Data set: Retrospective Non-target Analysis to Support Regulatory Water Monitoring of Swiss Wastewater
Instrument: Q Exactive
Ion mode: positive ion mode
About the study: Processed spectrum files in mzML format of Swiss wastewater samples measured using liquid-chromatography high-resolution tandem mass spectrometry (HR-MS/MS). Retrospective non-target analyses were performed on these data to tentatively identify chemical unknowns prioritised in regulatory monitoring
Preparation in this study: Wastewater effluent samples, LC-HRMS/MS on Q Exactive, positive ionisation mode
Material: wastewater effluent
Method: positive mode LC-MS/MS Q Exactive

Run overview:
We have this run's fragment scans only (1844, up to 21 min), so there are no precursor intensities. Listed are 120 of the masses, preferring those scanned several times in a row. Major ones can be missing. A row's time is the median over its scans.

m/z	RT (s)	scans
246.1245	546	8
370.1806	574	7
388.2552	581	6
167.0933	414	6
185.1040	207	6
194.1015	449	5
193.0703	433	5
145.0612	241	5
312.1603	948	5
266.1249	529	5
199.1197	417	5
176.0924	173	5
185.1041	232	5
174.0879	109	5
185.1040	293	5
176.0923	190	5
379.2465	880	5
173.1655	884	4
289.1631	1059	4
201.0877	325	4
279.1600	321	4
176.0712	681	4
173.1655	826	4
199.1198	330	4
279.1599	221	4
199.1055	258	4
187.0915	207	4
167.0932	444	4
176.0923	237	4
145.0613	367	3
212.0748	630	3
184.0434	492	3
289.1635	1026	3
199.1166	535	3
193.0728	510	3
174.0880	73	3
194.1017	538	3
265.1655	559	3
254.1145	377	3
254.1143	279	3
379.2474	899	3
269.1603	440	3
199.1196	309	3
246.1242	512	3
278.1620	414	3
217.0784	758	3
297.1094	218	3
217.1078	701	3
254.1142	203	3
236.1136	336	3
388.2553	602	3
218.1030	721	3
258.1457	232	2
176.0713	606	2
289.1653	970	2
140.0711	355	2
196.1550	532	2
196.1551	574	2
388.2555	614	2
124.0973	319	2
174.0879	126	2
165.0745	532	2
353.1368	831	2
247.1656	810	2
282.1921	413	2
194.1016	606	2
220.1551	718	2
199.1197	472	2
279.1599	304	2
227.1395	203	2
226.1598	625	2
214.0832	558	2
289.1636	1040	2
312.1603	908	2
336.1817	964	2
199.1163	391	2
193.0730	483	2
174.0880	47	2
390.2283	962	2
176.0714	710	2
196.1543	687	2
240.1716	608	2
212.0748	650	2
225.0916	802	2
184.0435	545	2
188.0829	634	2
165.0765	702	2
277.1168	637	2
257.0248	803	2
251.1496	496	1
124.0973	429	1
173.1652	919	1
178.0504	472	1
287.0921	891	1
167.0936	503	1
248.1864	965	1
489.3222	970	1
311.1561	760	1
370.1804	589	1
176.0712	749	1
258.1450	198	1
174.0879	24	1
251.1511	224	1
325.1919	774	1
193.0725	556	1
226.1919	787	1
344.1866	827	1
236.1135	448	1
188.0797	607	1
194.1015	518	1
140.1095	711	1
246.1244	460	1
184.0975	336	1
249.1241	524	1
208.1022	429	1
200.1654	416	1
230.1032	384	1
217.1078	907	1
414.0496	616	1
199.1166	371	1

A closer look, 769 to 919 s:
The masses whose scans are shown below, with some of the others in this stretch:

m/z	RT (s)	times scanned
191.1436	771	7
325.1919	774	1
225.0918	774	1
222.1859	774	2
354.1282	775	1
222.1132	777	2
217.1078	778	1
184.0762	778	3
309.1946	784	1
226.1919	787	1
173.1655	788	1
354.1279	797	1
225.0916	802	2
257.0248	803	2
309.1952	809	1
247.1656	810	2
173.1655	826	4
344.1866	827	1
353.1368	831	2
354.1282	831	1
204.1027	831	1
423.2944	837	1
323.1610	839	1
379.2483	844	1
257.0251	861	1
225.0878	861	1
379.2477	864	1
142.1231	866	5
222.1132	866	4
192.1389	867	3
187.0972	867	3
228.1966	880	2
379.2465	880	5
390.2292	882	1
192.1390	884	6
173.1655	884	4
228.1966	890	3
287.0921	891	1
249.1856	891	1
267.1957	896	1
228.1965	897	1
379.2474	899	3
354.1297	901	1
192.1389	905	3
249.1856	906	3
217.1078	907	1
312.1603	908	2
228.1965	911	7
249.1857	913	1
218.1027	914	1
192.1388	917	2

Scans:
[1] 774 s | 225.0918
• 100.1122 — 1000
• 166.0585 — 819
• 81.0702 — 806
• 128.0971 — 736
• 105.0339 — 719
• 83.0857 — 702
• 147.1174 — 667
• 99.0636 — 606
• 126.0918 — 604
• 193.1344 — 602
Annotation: Small ions: 147.1174 C11H15+, 100.1122 C6H14N+, 83.0857 C6H11+. No confident formula. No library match.

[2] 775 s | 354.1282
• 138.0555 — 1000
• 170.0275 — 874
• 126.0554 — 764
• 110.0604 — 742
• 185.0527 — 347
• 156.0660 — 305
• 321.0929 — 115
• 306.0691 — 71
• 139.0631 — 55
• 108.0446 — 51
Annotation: Ion formula probably C19H20N3O2S+. This spectrum alone may not be enough to confirm it. Confidence 0.68.
Fragment ions:
108.0446 C6H6NO+
110.0604 C6H8NO+
126.0554 C6H8NO2+
138.0555 C7H8NO2+
170.0275 C7H8NO2S+
Candidates for C19H19N3O2S [M+H]+, with the chance of each:
CC(=O)N1CCN(C2=Nc3ccccc3S(=O)c3ccccc32)CC1 (in silico): 14%
not listed: 86%

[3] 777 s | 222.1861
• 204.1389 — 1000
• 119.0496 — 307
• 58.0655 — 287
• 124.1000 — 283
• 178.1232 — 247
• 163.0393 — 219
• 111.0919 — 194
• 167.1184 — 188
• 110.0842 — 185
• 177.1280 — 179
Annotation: Ion formula probably C14H24NO+.

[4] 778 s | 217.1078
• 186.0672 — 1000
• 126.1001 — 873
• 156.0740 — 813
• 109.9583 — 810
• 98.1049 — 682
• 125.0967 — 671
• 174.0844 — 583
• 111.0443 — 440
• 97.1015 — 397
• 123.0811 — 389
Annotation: Ion formula probably C10H17O5+. This spectrum alone may not be enough to confirm it. Much of the strong signal is not assigned to this ion.

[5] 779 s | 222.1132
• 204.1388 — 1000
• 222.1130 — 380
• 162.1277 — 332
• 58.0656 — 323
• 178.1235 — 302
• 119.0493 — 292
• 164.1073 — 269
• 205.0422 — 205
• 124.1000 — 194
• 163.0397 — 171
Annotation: C12H16NO3+; most likely C12H15NO3 as [M+H]+. No structure assigned. Confidence 0.71.
Fragment ions:
58.0656 C3H8N+
119.0493 C8H7O+
163.0397 C9H7O3+ loss of C3H9N
164.1073 C10H14NO+ loss of C2H2O2
178.1235 C11H16NO+ loss of CO2
222.1130 precursor

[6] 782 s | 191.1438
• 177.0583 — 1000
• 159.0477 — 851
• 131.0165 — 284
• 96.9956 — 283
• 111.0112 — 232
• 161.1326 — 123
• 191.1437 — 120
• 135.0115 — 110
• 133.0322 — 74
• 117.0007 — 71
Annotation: Ion formula probably C13H19O+. Much of the strong signal is not assigned to this ion.

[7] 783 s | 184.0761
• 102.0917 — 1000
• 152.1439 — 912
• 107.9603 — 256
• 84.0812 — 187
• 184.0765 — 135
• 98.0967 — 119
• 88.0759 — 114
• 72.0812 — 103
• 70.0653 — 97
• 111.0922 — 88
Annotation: Small ions: 111.0922 C6H11N2+, 88.0759 C4H10NO+. No confident formula. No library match.

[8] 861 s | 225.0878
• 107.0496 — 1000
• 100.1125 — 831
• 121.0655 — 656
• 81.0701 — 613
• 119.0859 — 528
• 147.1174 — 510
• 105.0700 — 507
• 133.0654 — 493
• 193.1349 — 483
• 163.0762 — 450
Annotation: Small ions: 121.0655 C8H9O+, 119.0859 C9H11+, 107.0496 C7H7O+, 105.0700 C8H9+, 81.0701 C6H9+. No confident formula. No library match.

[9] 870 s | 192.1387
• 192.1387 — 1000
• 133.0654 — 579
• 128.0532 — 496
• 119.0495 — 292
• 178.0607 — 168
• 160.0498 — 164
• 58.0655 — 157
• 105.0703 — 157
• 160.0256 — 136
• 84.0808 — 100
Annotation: Composition C12H18NO+; not identified further. Confidence 0.97.
Fragment ions:
58.0655 C3H8N+
84.0808 C5H10N+
105.0703 C8H9+ loss of C4H9NO
119.0495 C8H7O+ loss of C4H11N
133.0654 C9H9O+ loss of C3H9N
192.1387 precursor

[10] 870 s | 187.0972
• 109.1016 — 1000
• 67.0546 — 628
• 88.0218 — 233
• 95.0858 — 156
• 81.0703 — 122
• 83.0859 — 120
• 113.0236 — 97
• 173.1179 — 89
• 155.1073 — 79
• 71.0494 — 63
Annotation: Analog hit: FA 9:2 | [M+H]+ | delta +31.9898 | +O2. 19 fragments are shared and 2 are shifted. Likely C9H14O4, observed as [M+H]+. Most simply two more oxygens, position undetermined. The formula is firmer than the structure.
Fragment ions:
67.0546 C5H7+
71.0494 C4H7O+
81.0703 C6H9+
83.0859 C6H11+
95.0858 C7H11+ loss of C2H4O4
109.1016 C8H13+ loss of CH2O4

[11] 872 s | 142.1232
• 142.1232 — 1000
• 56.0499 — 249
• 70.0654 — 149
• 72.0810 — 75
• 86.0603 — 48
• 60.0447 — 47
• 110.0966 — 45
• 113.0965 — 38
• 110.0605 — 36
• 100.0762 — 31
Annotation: Composition C8H16NO+; not identified further. Confidence 1.00.
Fragment ions:
56.0499 C3H6N+ loss of C5H10O
60.0447 C2H6NO+ loss of C6H10
70.0654 C4H8N+ loss of C4H8O
72.0810 C4H10N+ loss of C4H6O
86.0603 C4H8NO+ loss of C4H8
100.0762 C5H10NO+ loss of C3H6
110.0966 C7H12N+ loss of CH4O
113.0965 C7H13O+ loss of CH3N
142.1232 precursor

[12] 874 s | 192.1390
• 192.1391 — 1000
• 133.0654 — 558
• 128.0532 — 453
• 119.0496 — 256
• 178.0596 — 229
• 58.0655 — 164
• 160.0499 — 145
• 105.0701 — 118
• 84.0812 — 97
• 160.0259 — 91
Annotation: Composition C12H18NO+; not identified further. Confidence 0.97.
Fragment ions:
58.0655 C3H8N+
84.0812 C5H10N+
105.0701 C8H9+ loss of C4H9NO
119.0496 C8H7O+ loss of C4H11N
133.0654 C9H9O+ loss of C3H9N
192.1391 precursor

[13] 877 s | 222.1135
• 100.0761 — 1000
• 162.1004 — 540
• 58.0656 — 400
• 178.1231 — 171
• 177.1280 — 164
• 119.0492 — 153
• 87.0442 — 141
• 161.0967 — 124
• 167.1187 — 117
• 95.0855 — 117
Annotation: Composition C12H16NO3+; not identified further. Confidence 0.93.
Fragment ions:
58.0656 C3H8N+
87.0442 C4H7O2+
95.0855 C7H11+
100.0761 C5H10NO+
119.0492 C8H7O+
161.0967 C11H13O+ loss of CH3NO2
178.1231 C11H16NO+ loss of CO2

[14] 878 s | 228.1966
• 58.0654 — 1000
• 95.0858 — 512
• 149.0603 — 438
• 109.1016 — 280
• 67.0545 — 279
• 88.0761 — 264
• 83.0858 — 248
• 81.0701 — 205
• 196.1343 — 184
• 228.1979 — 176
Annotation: Composition C13H26NO2+; not identified further. Confidence 1.00.
Fragment ions:
58.0654 C3H8N+
67.0545 C5H7+
81.0701 C6H9+
83.0858 C6H11+
88.0761 C4H10NO+
95.0858 C7H11+
109.1016 C8H13+
228.1979 precursor

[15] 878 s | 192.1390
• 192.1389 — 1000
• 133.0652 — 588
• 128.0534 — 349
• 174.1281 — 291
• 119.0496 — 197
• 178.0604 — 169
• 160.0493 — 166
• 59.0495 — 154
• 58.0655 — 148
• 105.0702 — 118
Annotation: Composition C12H18NO+; not identified further. Confidence 0.97.
Fragment ions:
58.0655 C3H8N+
59.0495 C3H7O+
105.0702 C8H9+ loss of C4H9NO
119.0496 C8H7O+ loss of C4H11N
133.0652 C9H9O+ loss of C3H9N
174.1281 C12H16N+ loss of H2O
192.1389 precursor

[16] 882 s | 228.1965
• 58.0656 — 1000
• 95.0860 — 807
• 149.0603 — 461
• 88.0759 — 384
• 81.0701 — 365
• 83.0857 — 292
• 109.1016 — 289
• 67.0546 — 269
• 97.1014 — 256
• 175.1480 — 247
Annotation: Composition C13H26NO2+; not identified further. Confidence 1.00.
Fragment ions:
67.0546 C5H7+
81.0701 C6H9+
83.0857 C6H11+
95.0860 C7H11+
97.1014 C7H13+
109.1016 C8H13+
175.1480 C13H19+ loss of 2 H2O + NH3

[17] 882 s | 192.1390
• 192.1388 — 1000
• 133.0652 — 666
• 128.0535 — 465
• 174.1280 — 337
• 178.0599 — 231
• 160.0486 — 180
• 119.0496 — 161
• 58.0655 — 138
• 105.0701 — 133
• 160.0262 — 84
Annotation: Composition C12H18NO+; not identified further. Confidence 0.97.
Fragment ions:
58.0655 C3H8N+
105.0701 C8H9+ loss of C4H9NO
119.0496 C8H7O+ loss of C4H11N
133.0652 C9H9O+ loss of C3H9N
174.1280 C12H16N+ loss of H2O
192.1388 precursor

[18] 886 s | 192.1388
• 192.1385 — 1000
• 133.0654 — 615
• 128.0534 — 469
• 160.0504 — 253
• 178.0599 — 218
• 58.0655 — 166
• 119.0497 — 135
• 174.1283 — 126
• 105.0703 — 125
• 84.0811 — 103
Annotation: Composition C12H18NO+; not identified further. Confidence 0.97.
Fragment ions:
58.0655 C3H8N+
84.0811 C5H10N+
105.0703 C8H9+ loss of C4H9NO
119.0497 C8H7O+ loss of C4H11N
133.0654 C9H9O+ loss of C3H9N
174.1283 C12H16N+ loss of H2O
192.1385 precursor

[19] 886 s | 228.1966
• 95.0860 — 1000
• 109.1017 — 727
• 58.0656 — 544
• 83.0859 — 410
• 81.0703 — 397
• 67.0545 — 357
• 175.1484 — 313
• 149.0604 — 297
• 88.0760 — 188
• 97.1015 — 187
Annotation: Composition C13H26NO2+; not identified further. Confidence 1.00.
Fragment ions:
67.0545 C5H7+
81.0703 C6H9+
83.0859 C6H11+
95.0860 C7H11+
97.1015 C7H13+
109.1017 C8H13+
175.1484 C13H19+ loss of 2 H2O + NH3

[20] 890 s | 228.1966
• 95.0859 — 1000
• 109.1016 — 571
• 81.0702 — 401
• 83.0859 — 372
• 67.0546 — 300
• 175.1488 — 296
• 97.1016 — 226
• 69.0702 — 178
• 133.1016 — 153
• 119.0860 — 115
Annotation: Composition C13H26NO2+; not identified further. Confidence 1.00. Likely class: Fatty Acyls.
Fragment ions:
67.0546 C5H7+
69.0702 C5H9+
81.0702 C6H9+
83.0859 C6H11+
95.0859 C7H11+
97.1016 C7H13+
109.1016 C8H13+
119.0860 C9H11+
133.1016 C10H13+
175.1488 C13H19+ loss of 2 H2O + NH3

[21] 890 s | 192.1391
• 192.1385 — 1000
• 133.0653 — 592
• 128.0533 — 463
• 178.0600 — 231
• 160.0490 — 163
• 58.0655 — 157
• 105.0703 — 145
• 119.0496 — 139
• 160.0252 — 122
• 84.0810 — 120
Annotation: Composition C12H18NO+; not identified further. Confidence 0.97.
Fragment ions:
58.0655 C3H8N+
84.0810 C5H10N+
105.0703 C8H9+ loss of C4H9NO
119.0496 C8H7O+ loss of C4H11N
133.0653 C9H9O+ loss of C3H9N
192.1385 precursor

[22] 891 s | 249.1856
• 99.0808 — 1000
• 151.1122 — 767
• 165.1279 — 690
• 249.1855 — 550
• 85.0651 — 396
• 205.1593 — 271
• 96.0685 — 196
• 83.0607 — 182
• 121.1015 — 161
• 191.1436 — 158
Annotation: Composition C16H25O2+; not identified further. Confidence 1.00.
Fragment ions:
85.0651 C5H9O+
99.0808 C6H11O+
121.1015 C9H13+
151.1122 C10H15O+ loss of C6H10O
165.1279 C11H17O+ loss of C5H8O
191.1436 C13H19O+ loss of C3H6O
205.1593 C14H21O+ loss of C2H4O
249.1855 precursor

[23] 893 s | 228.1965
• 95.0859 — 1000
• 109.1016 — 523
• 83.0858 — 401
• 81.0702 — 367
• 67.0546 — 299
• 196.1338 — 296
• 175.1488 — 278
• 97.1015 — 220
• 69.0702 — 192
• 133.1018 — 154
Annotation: Composition C13H26NO2+; not identified further. Confidence 1.00. Likely class: Fatty Acyls.
Fragment ions:
67.0546 C5H7+
69.0702 C5H9+
81.0702 C6H9+
83.0858 C6H11+
95.0859 C7H11+
97.1015 C7H13+
109.1016 C8H13+
133.1018 C10H13+
175.1488 C13H19+ loss of 2 H2O + NH3

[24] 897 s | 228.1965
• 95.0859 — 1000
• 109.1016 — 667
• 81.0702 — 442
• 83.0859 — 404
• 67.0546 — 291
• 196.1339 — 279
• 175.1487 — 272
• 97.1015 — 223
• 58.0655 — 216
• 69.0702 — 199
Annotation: Composition C13H26NO2+; not identified further. Confidence 1.00. Likely class: Fatty Acyls.
Fragment ions:
58.0655 C3H8N+
67.0546 C5H7+
69.0702 C5H9+
81.0702 C6H9+
83.0859 C6H11+
95.0859 C7H11+
97.1015 C7H13+
109.1016 C8H13+
175.1487 C13H19+ loss of 2 H2O + NH3

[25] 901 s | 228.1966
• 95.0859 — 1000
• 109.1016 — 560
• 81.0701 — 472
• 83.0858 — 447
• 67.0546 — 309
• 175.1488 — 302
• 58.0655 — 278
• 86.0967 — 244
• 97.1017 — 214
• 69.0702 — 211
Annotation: Composition C13H26NO2+; not identified further. Confidence 1.00. Likely class: Fatty Acyls.
Fragment ions:
58.0655 C3H8N+
67.0546 C5H7+
69.0702 C5H9+
81.0701 C6H9+
83.0858 C6H11+
86.0967 C5H12N+
95.0859 C7H11+
97.1017 C7H13+
109.1016 C8H13+
175.1488 C13H19+ loss of 2 H2O + NH3

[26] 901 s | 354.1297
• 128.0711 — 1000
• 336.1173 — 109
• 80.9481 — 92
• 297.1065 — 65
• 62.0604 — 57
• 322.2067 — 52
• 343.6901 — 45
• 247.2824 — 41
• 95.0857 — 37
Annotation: Small ions: 128.0711 C6H10NO2+, 62.0604 C2H8NO+. Candidate ion formulas, none certain: C15H20N3O7+, score 0.12. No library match.

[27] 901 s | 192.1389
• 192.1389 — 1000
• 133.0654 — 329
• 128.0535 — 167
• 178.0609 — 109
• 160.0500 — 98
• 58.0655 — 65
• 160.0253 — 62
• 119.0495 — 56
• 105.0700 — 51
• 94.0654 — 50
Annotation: Composition C12H18NO+; not identified further. Confidence 0.97.
Fragment ions:
58.0655 C3H8N+
94.0654 C6H8N+ loss of C6H10O
105.0700 C8H9+ loss of C4H9NO
119.0495 C8H7O+ loss of C4H11N
133.0654 C9H9O+ loss of C3H9N
192.1389 precursor

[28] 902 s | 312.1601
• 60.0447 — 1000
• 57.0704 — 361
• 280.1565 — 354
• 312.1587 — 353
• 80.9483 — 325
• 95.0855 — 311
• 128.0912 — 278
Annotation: Composition C19H22NO3+; not identified further. Confidence 0.95.
Fragment ions:
57.0704 C4H9+
60.0447 C2H6NO+
95.0855 C7H11+
312.1587 precursor
Candidates for C19H18O3 [M+NH4]+, with the chance of each:
Tanshinone Iia, Cc1coc2c1C(=O)C(=O)c1c-2ccc2c1CCCC2(C)C: 26%
not listed: 74%

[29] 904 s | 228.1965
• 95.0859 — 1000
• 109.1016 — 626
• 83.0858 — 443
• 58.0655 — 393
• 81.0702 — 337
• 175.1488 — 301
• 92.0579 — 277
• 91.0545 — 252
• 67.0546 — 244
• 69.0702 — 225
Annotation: Composition C13H26NO2+; not identified further. Confidence 1.00.
Fragment ions:
67.0546 C5H7+
69.0702 C5H9+
81.0702 C6H9+
83.0858 C6H11+
91.0545 C7H7+
95.0859 C7H11+
109.1016 C8H13+
175.1488 C13H19+ loss of 2 H2O + NH3

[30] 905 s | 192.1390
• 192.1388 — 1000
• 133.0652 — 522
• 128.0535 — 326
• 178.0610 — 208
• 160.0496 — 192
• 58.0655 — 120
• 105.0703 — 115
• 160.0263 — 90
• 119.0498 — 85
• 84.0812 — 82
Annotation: Composition C12H18NO+; not identified further. Confidence 0.97.
Fragment ions:
58.0655 C3H8N+
84.0812 C5H10N+
105.0703 C8H9+ loss of C4H9NO
119.0498 C8H7O+ loss of C4H11N
133.0652 C9H9O+ loss of C3H9N
192.1388 precursor

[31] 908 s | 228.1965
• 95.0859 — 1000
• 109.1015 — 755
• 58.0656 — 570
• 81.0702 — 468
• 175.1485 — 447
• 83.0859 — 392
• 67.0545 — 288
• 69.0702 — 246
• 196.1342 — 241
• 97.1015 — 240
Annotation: Composition C13H26NO2+; not identified further. Confidence 1.00.
Fragment ions:
67.0545 C5H7+
69.0702 C5H9+
81.0702 C6H9+
83.0859 C6H11+
95.0859 C7H11+
97.1015 C7H13+
109.1015 C8H13+
175.1485 C13H19+ loss of 2 H2O + NH3

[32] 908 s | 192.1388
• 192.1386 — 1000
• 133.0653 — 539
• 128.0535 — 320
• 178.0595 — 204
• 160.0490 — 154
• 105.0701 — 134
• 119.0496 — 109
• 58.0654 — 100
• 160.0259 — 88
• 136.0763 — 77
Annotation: Composition C12H18NO+; not identified further. Confidence 0.97.
Fragment ions:
58.0654 C3H8N+
105.0701 C8H9+ loss of C4H9NO
119.0496 C8H7O+ loss of C4H11N
133.0653 C9H9O+ loss of C3H9N
136.0763 C8H10NO+ loss of C4H8
192.1386 precursor

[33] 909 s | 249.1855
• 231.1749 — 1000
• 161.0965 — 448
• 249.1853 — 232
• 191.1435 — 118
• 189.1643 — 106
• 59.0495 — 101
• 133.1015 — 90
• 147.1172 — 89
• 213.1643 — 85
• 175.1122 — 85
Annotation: C16H25O2+; most likely C16H24O2 as [M+H]+. No structure assigned. Confidence 0.96.
Fragment ions:
59.0495 C3H7O+
133.1015 C10H13+
147.1172 C11H15+
161.0965 C11H13O+ loss of C5H12O
175.1122 C12H15O+ loss of C4H10O
189.1643 C14H21+ loss of C2H4O2
191.1435 C13H19O+ loss of C3H6O
213.1643 C16H21+ loss of 2 H2O
231.1749 C16H23O+ loss of H2O
249.1853 precursor
Candidates for C16H24O2 [M+H]+, with the chance of each:
CC1=C2CC3CC(CO)C(C)C2(CC1=O)C3(C)C: 13%
CCCC1CCC2=C(CCC3(C)C2=CCC3O)O1: 8%
CC1(C)CCCC2(C)C1=CC(=O)C1(C)OCCC21: 4%
not listed: 75%

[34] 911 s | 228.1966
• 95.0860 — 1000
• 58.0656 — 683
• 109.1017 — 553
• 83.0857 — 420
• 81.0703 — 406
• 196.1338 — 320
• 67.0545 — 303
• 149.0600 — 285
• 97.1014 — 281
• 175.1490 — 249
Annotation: Composition C13H26NO2+; not identified further. Confidence 1.00.
Fragment ions:
67.0545 C5H7+
81.0703 C6H9+
83.0857 C6H11+
95.0860 C7H11+
97.1014 C7H13+
109.1017 C8H13+
175.1490 C13H19+ loss of 2 H2O + NH3

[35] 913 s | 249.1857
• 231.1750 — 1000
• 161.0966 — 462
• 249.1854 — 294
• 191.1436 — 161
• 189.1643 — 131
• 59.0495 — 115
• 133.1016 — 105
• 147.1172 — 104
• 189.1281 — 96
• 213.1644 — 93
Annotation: C16H25O2+; most likely C16H24O2 as [M+H]+. No structure assigned. Confidence 0.78.
Fragment ions:
59.0495 C3H7O+
133.1016 C10H13+
147.1172 C11H15+
161.0966 C11H13O+ loss of C5H12O
189.1281 C13H17O+ loss of C3H8O
189.1643 C14H21+ loss of C2H4O2
191.1436 C13H19O+ loss of C3H6O
213.1644 C16H21+ loss of 2 H2O
231.1750 C16H23O+ loss of H2O
249.1854 precursor

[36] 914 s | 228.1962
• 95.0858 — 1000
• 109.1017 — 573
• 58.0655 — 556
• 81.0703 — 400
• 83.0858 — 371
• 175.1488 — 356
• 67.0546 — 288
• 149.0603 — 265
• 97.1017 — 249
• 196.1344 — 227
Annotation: Composition C13H26NO2+; not identified further. Confidence 1.00.
Fragment ions:
67.0546 C5H7+
81.0703 C6H9+
83.0858 C6H11+
95.0858 C7H11+
97.1017 C7H13+
109.1017 C8H13+
175.1488 C13H19+ loss of 2 H2O + NH3

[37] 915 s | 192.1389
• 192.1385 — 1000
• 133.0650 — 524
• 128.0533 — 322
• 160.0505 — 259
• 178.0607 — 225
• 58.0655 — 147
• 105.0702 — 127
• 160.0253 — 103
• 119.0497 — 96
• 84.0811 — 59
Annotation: Composition C12H18NO+; not identified further. Confidence 0.97.
Fragment ions:
58.0655 C3H8N+
84.0811 C5H10N+
105.0702 C8H9+ loss of C4H9NO
119.0497 C8H7O+ loss of C4H11N
133.0650 C9H9O+ loss of C3H9N
192.1385 precursor

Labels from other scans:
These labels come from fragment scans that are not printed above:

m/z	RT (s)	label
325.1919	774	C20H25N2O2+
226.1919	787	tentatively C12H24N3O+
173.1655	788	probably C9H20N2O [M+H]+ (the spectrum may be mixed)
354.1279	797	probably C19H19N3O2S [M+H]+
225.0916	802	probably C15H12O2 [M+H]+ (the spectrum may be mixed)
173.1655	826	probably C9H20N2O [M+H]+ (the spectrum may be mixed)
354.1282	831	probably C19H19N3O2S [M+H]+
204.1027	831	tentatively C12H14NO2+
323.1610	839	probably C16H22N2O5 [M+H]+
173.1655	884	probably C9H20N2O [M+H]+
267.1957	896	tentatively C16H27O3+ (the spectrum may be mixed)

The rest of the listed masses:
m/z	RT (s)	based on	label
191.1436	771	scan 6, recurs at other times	tentatively C13H19O+ (the spectrum may be mixed) (perhaps background, or a peak's tail)
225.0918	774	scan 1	unknown
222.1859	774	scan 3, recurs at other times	tentatively C14H24NO+ (perhaps background, or a peak's tail)
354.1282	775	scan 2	tentatively C19H20N3O2S+
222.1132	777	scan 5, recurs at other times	probably C12H15NO3 [M+H]+ (perhaps background, or a peak's tail)
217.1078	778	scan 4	tentatively C10H17O5+ (the spectrum may be mixed)
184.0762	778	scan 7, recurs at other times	unknown (perhaps background, or a peak's tail)
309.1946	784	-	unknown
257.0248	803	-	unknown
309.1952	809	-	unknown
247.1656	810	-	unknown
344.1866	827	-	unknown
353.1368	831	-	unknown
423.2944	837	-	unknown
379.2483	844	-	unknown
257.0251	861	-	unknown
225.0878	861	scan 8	unknown
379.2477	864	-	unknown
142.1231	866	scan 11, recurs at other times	C8H16NO+ (perhaps background, or a peak's tail)
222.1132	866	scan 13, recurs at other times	C12H16NO3+ (perhaps background, or a peak's tail)
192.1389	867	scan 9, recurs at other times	C12H18NO+ (perhaps background, or a peak's tail)
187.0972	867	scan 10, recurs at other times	probably C9H14O4 [M+H]+ (perhaps background, or a peak's tail)
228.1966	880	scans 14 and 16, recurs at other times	C13H26NO2+ (perhaps background, or a peak's tail)
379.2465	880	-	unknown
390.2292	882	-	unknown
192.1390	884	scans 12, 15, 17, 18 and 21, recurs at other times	C12H18NO+ (perhaps background, or a peak's tail)
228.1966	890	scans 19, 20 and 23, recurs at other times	C13H26NO2+ (perhaps background, or a peak's tail)
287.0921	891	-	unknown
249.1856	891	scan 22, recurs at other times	C16H25O2+ (perhaps background, or a peak's tail)
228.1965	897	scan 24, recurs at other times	C13H26NO2+ (perhaps background, or a peak's tail)
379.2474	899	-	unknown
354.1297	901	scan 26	unknown
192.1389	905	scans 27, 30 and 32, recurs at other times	C12H18NO+ (perhaps background, or a peak's tail)
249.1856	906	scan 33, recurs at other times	probably C16H24O2 [M+H]+ (perhaps background, or a peak's tail)
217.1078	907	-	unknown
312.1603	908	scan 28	C19H22NO3+
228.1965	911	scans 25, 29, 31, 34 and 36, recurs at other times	C13H26NO2+ (perhaps background, or a peak's tail)
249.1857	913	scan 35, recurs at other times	probably C16H24O2 [M+H]+ (perhaps background, or a peak's tail)
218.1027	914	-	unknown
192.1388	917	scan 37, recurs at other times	C12H18NO+ (perhaps background, or a peak's tail)